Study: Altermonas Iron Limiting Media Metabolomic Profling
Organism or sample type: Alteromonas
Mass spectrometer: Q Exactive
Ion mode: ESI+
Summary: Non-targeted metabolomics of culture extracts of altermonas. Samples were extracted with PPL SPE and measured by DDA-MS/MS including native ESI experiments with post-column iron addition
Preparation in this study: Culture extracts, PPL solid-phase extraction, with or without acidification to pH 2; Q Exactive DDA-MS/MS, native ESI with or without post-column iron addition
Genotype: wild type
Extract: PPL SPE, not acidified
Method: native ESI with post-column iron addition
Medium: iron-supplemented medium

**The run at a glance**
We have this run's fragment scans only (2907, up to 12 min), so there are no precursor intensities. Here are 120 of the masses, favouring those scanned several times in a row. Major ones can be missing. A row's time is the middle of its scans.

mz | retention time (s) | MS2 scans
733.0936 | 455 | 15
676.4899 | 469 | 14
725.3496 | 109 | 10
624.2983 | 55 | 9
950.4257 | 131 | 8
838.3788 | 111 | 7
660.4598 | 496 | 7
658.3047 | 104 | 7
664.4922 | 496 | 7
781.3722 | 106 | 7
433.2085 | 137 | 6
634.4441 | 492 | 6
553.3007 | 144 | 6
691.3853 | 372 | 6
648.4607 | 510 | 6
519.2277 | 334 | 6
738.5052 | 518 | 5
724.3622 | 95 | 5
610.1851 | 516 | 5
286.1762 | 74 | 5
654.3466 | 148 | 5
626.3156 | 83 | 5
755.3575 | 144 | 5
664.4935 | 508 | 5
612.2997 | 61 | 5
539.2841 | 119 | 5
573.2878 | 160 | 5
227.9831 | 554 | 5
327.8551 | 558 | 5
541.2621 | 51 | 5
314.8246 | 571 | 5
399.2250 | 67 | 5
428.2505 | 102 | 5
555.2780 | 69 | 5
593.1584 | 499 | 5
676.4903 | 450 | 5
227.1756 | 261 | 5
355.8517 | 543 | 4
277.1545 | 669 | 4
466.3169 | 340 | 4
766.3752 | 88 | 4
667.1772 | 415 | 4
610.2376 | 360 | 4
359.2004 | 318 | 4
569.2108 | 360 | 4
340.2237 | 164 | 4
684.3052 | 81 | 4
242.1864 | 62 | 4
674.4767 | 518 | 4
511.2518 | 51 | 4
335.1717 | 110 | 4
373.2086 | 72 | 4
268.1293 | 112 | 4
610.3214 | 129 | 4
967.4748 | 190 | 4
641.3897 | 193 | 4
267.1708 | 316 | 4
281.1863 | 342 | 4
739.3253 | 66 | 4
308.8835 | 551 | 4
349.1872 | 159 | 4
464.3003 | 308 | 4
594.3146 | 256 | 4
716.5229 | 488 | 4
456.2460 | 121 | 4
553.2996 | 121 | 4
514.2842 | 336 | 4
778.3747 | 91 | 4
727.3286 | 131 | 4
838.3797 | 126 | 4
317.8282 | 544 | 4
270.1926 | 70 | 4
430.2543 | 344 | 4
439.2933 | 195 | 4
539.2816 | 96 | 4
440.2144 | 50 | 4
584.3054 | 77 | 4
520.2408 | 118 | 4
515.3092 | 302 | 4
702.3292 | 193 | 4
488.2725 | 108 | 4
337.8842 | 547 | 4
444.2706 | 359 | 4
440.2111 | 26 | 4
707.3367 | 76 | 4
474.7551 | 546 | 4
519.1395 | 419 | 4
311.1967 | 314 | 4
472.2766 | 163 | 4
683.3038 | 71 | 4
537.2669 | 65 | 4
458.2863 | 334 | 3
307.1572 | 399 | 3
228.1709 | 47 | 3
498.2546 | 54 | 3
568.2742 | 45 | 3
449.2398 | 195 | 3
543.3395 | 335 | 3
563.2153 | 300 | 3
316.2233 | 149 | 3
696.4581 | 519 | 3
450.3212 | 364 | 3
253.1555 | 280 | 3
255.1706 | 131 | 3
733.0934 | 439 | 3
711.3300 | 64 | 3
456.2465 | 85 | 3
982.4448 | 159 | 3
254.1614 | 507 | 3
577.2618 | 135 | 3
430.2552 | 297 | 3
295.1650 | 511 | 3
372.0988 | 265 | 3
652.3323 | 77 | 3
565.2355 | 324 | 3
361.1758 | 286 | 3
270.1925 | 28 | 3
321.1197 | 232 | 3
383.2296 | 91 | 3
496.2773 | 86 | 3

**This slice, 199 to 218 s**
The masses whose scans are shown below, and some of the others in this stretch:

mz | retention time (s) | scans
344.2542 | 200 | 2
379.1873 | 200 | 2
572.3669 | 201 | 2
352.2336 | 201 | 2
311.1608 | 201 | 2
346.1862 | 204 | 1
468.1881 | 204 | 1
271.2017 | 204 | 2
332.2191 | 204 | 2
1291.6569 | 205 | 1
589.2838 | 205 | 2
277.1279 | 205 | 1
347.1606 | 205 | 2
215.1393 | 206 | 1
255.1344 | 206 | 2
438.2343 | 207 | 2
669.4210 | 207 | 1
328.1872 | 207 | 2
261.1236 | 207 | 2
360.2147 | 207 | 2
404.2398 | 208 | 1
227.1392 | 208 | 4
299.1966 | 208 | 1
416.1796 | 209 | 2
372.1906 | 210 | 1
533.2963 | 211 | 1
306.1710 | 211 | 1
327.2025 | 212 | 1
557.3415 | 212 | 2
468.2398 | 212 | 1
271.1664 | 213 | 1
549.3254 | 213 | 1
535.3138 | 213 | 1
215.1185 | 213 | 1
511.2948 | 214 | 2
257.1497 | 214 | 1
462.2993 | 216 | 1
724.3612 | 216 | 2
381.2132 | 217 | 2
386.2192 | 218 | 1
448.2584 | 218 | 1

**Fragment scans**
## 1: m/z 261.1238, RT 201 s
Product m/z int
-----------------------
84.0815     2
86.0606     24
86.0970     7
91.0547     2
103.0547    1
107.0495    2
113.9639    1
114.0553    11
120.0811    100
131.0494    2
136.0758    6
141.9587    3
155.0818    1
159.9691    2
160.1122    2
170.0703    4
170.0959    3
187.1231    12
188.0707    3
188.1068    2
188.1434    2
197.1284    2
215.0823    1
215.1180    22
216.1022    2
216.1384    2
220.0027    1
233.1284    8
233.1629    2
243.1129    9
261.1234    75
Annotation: Marker ions: 120.0811 phenylalanine immonium. Level 3: C14H16N2O3 | [M+H]+ | cyclo(-L-Phe-D-6-Hyp) or isomer | O=C1C(Cc2ccccc2)NC(=O)C2(O)CCCN12 Alternative with the same formula: cyclo(Phe-4-Hyp) (O=C1NC(Cc2ccccc2)C(=O)N2CC(O)CC12). Belongs to Organic acids and derivatives > Carboxylic acids and derivatives.

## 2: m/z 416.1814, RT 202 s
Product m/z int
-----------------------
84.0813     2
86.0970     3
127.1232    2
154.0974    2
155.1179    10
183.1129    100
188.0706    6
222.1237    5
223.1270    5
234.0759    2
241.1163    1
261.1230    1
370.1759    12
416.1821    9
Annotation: Peaks explained: 370.1759 C20H24N3O4+, 183.1129 C9H15N2O2+, 155.1179 C8H15N2O+. Ion C21H26N3O6+; neutral C21H25N3O6, RDBE 11; structure open.

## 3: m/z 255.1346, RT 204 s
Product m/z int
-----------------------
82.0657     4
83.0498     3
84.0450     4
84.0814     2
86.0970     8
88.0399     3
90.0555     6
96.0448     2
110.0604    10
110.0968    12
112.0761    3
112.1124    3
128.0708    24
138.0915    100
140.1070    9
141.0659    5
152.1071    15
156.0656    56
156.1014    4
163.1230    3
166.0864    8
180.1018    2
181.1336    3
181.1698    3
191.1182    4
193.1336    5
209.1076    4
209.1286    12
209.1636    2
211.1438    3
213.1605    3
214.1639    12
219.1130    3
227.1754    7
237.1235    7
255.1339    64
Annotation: Assigned ions: 156.0656 C7H10NO3+, 152.1071 C9H14NO+, 138.0915 C8H12NO+, 128.0708 C6H10NO2+. Likely formula C12H18N2O4 ([M+H]+, ion C12H19N2O4+).
Chance of each structure for C12H18N2O4 [M+H]+: CC=C1NC(=O)C(C(C)C)OC(=O)C(C)NC1=O (in silico) (0.13); something else (0.87)

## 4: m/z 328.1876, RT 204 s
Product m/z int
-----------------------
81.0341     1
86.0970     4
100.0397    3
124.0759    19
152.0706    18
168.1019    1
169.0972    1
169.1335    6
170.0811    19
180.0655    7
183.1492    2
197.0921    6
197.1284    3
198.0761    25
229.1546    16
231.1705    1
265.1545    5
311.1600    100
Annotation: Fragment formulas: 311.1600 C15H23N2O5+, 198.0761 C9H12NO4+, 170.0811 C8H12NO3+, 124.0759 C7H10NO+. Ion formula C15H26N3O5+; adduct and structure open.

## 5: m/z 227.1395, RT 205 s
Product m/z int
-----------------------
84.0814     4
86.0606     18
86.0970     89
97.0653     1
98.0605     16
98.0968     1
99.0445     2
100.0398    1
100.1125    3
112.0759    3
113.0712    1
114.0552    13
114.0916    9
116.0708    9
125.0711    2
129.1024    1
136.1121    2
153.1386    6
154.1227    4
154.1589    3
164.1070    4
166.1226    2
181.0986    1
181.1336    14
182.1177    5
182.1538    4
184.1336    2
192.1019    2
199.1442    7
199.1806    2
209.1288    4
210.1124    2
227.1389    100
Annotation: Assigned product ions: 181.1336 C10H17N2O+, 114.0916 C6H12NO+, 114.0552 C5H8NO2+, 98.0605 C5H8NO+, 86.0970 C5H12N+, 86.0606 C4H8NO+. Likely formula C11H18N2O3 ([M+H]+, ion C11H19N2O3+). Likely class: Carboxylic acids and derivatives.
Chance of each structure for C11H18N2O3 [M+H]+: cyclo(L-Leu-L-4-Hyp), CC(C)CC1NC(=O)C2CC(O)CN2C1=O (0.15); CC(C)CC1NC(=O)C2C(O)CCN2C1=O (0.11); CCC(C)C1NC(=O)C2CC(O)CN2C1=O (0.06); CCC(C)C1NC(=O)C2C(O)CCN2C1=O (0.04); CC(C)CC1N=C(O)C2CCC(O)N2C1=O (0.03); something else (0.61)

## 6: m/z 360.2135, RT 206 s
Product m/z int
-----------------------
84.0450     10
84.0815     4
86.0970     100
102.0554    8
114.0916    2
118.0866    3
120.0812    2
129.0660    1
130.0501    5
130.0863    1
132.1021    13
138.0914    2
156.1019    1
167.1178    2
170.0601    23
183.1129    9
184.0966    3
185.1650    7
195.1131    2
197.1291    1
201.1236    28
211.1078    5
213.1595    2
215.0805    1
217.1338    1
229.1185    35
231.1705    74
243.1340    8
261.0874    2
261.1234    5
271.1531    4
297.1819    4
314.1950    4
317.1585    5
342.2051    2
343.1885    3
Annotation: Tentative composition C16H30N3O6+. Another ion of the same compound would help confirm this.

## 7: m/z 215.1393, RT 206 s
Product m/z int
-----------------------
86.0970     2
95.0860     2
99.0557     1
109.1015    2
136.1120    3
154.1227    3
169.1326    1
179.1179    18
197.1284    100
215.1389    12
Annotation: Losses: H2O (water) to 197.1284, H4O2 (two waters) to 179.1179. Dethiobiotin, C10H18N2O3, [M+H]+, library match (level 2). SMILES CC1NC(=O)NC1CCCCCC(=O)O

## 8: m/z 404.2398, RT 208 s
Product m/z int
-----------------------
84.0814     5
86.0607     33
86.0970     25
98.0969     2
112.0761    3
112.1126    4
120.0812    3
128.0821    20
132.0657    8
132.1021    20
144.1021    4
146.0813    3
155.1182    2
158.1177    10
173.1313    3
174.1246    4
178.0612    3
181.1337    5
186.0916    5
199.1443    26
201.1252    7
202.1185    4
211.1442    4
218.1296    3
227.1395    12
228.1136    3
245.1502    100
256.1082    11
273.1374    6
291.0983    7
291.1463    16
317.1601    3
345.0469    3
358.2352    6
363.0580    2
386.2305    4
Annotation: Fragment formulas: 245.1502 C11H21N2O4+, 199.1443 C10H19N2O2+, 132.1021 C6H14NO2+, 128.0821 C5H10N3O+, 86.0970 C5H12N+, 86.0607 C4H8NO+. Likely formula C18H33N3O7 ([M+H]+, ion C18H34N3O7+).

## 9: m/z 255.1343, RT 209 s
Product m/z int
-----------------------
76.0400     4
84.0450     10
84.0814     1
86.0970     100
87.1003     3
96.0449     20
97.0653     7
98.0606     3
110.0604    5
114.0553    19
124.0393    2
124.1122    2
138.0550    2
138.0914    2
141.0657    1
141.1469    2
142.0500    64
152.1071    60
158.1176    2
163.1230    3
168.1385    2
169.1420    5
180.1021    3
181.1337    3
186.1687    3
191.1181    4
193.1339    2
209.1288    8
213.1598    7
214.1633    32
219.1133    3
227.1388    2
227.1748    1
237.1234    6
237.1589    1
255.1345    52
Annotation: Assigned ions: 142.0500 C6H8NO3+, 86.0970 C5H12N+. Ion formula C12H19N2O4+; adduct and structure open. Likely class: Carboxylic acids and derivatives.

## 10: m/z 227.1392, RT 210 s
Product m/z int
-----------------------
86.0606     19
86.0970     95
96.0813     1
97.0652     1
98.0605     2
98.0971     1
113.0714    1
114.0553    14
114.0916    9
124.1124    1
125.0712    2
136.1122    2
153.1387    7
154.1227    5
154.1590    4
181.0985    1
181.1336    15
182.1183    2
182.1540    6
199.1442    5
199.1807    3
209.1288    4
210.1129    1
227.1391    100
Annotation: Assigned product ions: 181.1336 C10H17N2O+, 86.0970 C5H12N+, 86.0606 C4H8NO+. Ion formula C11H19N2O3+; adduct and structure open. Likely class: Carboxylic acids and derivatives.

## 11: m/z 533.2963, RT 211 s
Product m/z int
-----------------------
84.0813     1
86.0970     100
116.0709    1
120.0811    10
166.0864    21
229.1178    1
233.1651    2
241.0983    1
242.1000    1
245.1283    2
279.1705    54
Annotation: Fragments: 279.1705 C15H23N2O3+, 86.0970 C5H12N+. Ion formula C27H41N4O7+; adduct and structure open.

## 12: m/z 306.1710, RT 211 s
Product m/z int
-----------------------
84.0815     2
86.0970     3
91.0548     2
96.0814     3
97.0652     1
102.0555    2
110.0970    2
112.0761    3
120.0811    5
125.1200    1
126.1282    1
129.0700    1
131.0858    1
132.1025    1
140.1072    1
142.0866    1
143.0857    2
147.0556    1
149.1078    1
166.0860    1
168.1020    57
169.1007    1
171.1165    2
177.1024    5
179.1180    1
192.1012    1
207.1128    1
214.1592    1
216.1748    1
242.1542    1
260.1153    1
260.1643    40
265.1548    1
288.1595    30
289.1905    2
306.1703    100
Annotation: Likely formula C17H23NO4 ([M+H]+, ion C17H24NO4+).

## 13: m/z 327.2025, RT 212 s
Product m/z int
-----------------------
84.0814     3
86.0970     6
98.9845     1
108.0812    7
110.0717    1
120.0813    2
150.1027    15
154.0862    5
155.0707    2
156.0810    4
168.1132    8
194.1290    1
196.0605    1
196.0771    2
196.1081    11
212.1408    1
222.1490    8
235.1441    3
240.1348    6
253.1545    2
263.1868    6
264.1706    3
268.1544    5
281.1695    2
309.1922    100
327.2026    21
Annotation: Assigned ions: 309.1922 C15H25N4O3+, 150.1027 C8H12N3+. Likely formula C15H26N4O4 ([M+H]+, ion C15H27N4O4+). Likely class: Carboxylic acids and derivatives.

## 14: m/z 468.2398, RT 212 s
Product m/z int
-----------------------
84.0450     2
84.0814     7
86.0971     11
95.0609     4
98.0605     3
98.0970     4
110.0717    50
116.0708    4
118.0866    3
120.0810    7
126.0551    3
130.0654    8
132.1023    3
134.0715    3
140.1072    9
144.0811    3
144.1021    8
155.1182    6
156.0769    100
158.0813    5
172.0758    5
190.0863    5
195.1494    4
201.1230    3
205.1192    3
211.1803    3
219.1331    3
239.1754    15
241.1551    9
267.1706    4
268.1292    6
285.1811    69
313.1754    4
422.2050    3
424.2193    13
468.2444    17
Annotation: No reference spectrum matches. No confident formula. Fragments with one fitting formula: 156.0769 C6H10N3O2+, 144.1021 C7H14NO2+, 140.1072 C8H14NO+, 130.0654 C9H8N+, 86.0971 C5H12N+.

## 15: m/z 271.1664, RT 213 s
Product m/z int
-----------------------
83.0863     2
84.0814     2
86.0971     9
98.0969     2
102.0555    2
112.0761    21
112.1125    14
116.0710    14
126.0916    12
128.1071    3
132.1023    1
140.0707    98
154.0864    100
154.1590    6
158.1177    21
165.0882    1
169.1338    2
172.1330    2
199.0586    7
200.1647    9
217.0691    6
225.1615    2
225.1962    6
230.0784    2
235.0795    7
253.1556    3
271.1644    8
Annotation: Fragment formulas: 158.1177 C8H16NO2+, 154.0864 C8H12NO2+, 140.0707 C7H10NO2+. Likely formula C13H22N2O4 ([M+H]+, ion C13H23N2O4+). Likely class: Carboxylic acids and derivatives.

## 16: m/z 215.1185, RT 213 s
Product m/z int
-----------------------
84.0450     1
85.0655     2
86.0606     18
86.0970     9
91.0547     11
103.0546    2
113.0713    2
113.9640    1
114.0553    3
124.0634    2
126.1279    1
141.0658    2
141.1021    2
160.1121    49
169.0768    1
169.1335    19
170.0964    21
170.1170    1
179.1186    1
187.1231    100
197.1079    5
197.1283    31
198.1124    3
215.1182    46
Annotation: Peaks explained: 197.1079 C13H13N2+, 187.1231 C12H15N2+, 170.0964 C12H12N+, 160.1121 C11H14N+, 91.0547 C7H7+, 86.0606 C4H8NO+. Ion formula C13H15N2O+; adduct and structure open.

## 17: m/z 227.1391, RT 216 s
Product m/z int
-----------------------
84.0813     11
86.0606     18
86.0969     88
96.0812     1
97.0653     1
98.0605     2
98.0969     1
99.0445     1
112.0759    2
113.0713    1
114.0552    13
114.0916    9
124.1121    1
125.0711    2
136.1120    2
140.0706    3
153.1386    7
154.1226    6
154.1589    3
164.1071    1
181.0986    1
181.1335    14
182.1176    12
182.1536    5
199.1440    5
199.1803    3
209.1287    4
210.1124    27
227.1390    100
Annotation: Assigned product ions: 210.1124 C11H16NO3+, 86.0969 C5H12N+. Ion formula C11H19N2O3+; adduct and structure open. Likely class: Carboxylic acids and derivatives.

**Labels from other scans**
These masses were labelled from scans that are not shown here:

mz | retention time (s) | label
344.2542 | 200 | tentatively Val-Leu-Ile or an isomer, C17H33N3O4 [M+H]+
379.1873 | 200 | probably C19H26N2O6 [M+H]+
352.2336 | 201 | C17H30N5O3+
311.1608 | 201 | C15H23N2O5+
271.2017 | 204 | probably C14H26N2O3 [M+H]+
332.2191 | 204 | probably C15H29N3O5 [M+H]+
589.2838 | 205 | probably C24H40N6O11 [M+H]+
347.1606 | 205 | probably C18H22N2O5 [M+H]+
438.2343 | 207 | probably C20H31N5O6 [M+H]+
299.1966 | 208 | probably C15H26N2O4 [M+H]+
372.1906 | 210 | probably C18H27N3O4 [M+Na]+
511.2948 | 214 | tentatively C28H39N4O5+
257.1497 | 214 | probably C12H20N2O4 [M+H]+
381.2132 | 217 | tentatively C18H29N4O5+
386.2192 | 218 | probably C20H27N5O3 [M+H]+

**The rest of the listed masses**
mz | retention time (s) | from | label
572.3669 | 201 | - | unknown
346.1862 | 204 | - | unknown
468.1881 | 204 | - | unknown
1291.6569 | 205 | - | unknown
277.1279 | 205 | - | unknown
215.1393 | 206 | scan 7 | putatively Dethiobiotin, C10H18N2O3 [M+H]+
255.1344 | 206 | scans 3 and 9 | probably C12H18N2O4 [M+H]+
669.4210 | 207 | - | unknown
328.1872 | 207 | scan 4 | C15H26N3O5+
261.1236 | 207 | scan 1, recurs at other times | tentatively cyclo(-L-Phe-D-6-Hyp) or an isomer, C14H16N2O3 [M+H]+ (perhaps background, or a peak's tail)
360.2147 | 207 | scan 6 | tentatively C16H30N3O6+
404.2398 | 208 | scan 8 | probably C18H33N3O7 [M+H]+
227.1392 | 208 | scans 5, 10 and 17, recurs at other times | probably C11H18N2O3 [M+H]+ (perhaps background, or a peak's tail)
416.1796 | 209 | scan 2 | C21H26N3O6+
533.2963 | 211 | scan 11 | C27H41N4O7+
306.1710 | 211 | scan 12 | probably C17H23NO4 [M+H]+
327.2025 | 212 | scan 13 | probably C15H26N4O4 [M+H]+
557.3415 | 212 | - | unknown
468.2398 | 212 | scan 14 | unknown
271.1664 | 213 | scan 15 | probably C13H22N2O4 [M+H]+
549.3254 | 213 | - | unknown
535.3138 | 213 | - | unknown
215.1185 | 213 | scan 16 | C13H15N2O+
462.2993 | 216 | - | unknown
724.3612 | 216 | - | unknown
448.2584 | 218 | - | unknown